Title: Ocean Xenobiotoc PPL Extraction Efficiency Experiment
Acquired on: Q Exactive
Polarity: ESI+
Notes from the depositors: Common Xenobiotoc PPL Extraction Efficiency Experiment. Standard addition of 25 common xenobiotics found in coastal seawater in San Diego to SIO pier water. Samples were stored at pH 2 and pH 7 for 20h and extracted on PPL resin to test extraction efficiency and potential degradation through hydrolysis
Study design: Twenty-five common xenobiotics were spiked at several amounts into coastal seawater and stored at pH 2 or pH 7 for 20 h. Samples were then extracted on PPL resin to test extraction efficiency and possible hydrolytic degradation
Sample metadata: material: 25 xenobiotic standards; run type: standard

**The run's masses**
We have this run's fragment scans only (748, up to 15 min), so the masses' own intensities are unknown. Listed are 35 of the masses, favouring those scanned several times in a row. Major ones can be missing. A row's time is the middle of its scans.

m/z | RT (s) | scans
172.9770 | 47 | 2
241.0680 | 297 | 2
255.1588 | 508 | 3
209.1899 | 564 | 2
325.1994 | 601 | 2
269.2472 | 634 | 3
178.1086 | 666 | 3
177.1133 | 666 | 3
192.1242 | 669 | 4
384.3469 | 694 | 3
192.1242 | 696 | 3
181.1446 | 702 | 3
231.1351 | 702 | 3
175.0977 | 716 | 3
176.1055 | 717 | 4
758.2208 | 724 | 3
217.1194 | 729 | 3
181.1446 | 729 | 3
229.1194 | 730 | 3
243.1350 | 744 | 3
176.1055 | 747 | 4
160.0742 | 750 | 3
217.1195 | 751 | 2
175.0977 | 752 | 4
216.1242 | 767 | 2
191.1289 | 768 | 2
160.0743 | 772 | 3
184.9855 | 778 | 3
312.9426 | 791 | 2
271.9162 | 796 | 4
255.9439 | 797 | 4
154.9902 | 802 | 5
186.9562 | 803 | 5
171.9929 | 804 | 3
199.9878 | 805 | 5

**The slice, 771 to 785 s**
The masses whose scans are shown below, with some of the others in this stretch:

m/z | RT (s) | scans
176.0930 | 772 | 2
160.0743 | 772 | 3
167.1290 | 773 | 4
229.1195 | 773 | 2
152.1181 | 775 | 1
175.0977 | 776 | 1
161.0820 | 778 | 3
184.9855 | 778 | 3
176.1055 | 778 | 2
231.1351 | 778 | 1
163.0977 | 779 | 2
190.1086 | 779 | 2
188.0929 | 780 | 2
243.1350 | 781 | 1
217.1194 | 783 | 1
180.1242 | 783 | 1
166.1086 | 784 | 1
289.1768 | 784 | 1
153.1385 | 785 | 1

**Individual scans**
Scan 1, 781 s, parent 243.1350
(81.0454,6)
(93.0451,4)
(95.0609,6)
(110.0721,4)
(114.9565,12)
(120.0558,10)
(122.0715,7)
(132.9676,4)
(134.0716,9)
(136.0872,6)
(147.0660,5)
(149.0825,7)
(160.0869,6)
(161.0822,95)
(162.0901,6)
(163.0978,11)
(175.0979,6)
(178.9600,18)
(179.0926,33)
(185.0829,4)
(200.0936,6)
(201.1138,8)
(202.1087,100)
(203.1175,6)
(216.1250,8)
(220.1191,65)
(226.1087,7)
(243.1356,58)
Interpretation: Ion formula C12H15N6+; adduct and structure open. Another ion of the same compound would help confirm this. Estimated probability 0.97.
Annotated peaks: 243.1356 precursor; 226.1087 C12H12N5+ loss of NH3; 216.1250 C11H14N5+ loss of HCN; 202.1087 C10H12N5+ loss of C2H3N; 201.1138 C11H13N4+ loss of CH2N2; 200.0936 C10H10N5+ loss of C2H5N; 185.0829 C10H9N4+ loss of C2H6N2; 175.0979 C9H11N4+ loss of C3H4N2; 163.0978 C8H11N4+ loss of C4H4N2; 161.0822 C8H9N4+ loss of C4H6N2; 160.0869 C9H10N3+ loss of C3H5N3; 149.0825 C7H9N4+ loss of C5H6N2; 147.0660 C7H7N4+ loss of C5H8N2; 136.0872 C7H10N3+; 134.0716 C7H8N3+; 122.0715 C6H8N3+; 120.0558 C6H6N3+; 110.0721 C5H8N3+; 95.0609 C5H7N2+; 93.0451 C5H5N2+; 81.0454 C4H5N2+

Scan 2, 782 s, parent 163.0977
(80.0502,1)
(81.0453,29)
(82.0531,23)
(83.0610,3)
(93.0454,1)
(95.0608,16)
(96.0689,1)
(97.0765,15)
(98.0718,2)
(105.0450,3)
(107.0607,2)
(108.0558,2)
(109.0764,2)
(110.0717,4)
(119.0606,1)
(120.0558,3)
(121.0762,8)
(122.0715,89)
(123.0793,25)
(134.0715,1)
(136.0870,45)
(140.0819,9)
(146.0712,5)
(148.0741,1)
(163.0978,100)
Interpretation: Ion formula C8H11N4+; adduct and structure open. Estimated probability 1.00.
Annotated peaks: 163.0978 precursor; 146.0712 C8H8N3+ loss of NH3; 136.0870 C7H10N3+ loss of HCN; 123.0793 C6H9N3+•; 122.0715 C6H8N3+ loss of C2H3N; 121.0762 C7H9N2+ loss of CH2N2; 110.0717 C5H8N3+ loss of C3H3N; 97.0765 C5H9N2+ loss of C3H2N2; 95.0608 C5H7N2+ loss of C3H4N2; 81.0453 C4H5N2+ loss of C4H6N2

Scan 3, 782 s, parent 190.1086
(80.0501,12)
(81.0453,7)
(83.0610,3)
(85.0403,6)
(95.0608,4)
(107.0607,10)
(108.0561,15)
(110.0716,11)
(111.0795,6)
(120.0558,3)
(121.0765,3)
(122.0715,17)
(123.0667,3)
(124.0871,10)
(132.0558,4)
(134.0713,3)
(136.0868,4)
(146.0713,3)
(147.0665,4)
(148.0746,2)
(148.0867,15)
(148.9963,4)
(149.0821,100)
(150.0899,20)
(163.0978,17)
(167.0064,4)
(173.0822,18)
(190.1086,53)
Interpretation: Ion formula C9H12N5+; adduct and structure open. Estimated probability 0.99.
Annotated peaks: 190.1086 precursor; 173.0822 C9H9N4+ loss of NH3; 163.0978 C8H11N4+ loss of HCN; 150.0899 C7H10N4+•; 149.0821 C7H9N4+ loss of C2H3N; 148.0867 C8H10N3+ loss of CH2N2; 136.0868 C7H10N3+ loss of C2H2N2; 132.0558 C7H6N3+ loss of C2H6N2; 124.0871 C6H10N3+ loss of C3H2N2; 122.0715 C6H8N3+ loss of C3H4N2; 110.0716 C5H8N3+ loss of C4H4N2; 108.0561 C5H6N3+ loss of C4H6N2; 107.0607 C6H7N2+ loss of C3H5N3; 95.0608 C5H7N2+ loss of C4H5N3; 81.0453 C4H5N2+; 80.0501 C5H6N+

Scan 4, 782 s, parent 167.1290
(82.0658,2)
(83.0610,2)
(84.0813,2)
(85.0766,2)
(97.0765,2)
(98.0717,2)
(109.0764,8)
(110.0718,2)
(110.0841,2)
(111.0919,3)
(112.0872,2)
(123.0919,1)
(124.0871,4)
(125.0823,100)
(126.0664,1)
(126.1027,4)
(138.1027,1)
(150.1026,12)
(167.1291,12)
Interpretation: Likely formula C8H14N4 ([M+H]+, ion C8H15N4+). Estimated probability 0.89.
Annotated peaks: 167.1291 precursor; 150.1026 C8H12N3+ loss of NH3; 125.0823 C5H9N4+ loss of C3H6; 109.0764 C6H9N2+ loss of C2H6N2

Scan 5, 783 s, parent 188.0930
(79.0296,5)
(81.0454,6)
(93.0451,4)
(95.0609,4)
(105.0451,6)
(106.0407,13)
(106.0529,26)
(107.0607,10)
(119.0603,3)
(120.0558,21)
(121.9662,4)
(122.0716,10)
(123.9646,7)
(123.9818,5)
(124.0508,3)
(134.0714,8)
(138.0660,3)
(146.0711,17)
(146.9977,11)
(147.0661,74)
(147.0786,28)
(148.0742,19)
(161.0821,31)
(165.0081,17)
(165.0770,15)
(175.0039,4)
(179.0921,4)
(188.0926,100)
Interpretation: Ion formula C9H10N5+; adduct and structure open. Estimated probability 0.98.
Annotated peaks: 188.0926 precursor; 161.0821 C8H9N4+ loss of HCN; 148.0742 C7H8N4+•; 147.0786 C8H9N3+•; 147.0661 C7H7N4+ loss of C2H3N; 146.0711 C8H8N3+ loss of CH2N2; 134.0714 C7H8N3+ loss of C2H2N2; 122.0716 C6H8N3+ loss of C3H2N2; 120.0558 C6H6N3+ loss of C3H4N2; 119.0603 C7H7N2+ loss of C2H3N3; 107.0607 C6H7N2+ loss of C3H3N3; 106.0529 C6H6N2+•; 106.0407 C5H4N3+ loss of C4H6N2; 105.0451 C6H5N2+ loss of C3H5N3; 95.0609 C5H7N2+ loss of C4H3N3; 93.0451 C5H5N2+ loss of C4H5N3; 81.0454 C4H5N2+; 79.0296 C4H3N2+

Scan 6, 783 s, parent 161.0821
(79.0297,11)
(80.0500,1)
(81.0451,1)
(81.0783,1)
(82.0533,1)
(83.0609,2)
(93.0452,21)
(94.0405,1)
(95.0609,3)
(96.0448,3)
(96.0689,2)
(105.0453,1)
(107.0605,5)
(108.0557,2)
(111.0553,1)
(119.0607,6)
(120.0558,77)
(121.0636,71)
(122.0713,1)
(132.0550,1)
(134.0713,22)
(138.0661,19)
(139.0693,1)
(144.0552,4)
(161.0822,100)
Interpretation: Ion formula C8H9N4+; adduct and structure open. Estimated probability 1.00.
Annotated peaks: 161.0822 precursor; 144.0552 C8H6N3+ loss of NH3; 134.0713 C7H8N3+ loss of HCN; 121.0636 C6H7N3+•; 120.0558 C6H6N3+ loss of C2H3N; 119.0607 C7H7N2+ loss of CH2N2; 107.0605 C6H7N2+ loss of C2H2N2; 93.0452 C5H5N2+ loss of C3H4N2; 79.0297 C4H3N2+ loss of C4H6N2

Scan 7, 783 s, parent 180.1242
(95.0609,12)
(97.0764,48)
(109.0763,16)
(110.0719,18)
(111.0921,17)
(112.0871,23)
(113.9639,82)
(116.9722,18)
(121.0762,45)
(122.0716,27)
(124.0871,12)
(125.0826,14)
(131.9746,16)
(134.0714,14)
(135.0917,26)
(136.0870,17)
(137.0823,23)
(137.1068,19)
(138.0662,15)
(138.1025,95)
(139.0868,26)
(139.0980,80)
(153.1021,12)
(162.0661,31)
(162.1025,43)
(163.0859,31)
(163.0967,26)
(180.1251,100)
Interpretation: Ion formula C8H14N5+; adduct and structure open. Estimated probability 1.00.
Annotated peaks: 180.1251 precursor; 153.1021 C6H11N5+•; 139.0980 C6H11N4+ loss of C2H3N; 138.1025 C7H12N3+ loss of CH2N2; 137.0823 C6H9N4+ loss of C2H5N; 136.0870 C7H10N3+ loss of CH4N2; 134.0714 C7H8N3+ loss of CH6N2; 125.0826 C5H9N4+ loss of C3H5N; 124.0871 C6H10N3+ loss of C2H4N2; 122.0716 C6H8N3+ loss of C2H6N2; 121.0762 C7H9N2+ loss of CH5N3; 112.0871 C5H10N3+ loss of C3H4N2; 111.0921 C6H11N2+ loss of C2H3N3; 110.0719 C5H8N3+ loss of C3H6N2; 109.0763 C6H9N2+ loss of C2H5N3; 97.0764 C5H9N2+ loss of C3H5N3; 95.0609 C5H7N2+ loss of C3H7N3

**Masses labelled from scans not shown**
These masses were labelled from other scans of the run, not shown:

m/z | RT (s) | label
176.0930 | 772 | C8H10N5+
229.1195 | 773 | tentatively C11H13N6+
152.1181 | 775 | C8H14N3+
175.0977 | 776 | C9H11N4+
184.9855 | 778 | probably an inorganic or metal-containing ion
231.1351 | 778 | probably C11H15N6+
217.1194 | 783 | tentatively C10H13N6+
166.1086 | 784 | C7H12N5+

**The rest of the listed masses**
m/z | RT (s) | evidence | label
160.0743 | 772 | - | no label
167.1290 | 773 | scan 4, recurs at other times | probably C8H14N4 [M+H]+ (perhaps background, or a peak's tail)
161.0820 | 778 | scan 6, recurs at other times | C8H9N4+ (perhaps background, or a peak's tail)
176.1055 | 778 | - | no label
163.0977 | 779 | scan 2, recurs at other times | C8H11N4+ (perhaps background, or a peak's tail)
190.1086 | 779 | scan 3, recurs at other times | C9H12N5+ (perhaps background, or a peak's tail)
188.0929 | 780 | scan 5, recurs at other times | C9H10N5+ (perhaps background, or a peak's tail)
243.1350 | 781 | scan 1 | probably C12H15N6+
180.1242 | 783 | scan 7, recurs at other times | C8H14N5+ (perhaps background, or a peak's tail)
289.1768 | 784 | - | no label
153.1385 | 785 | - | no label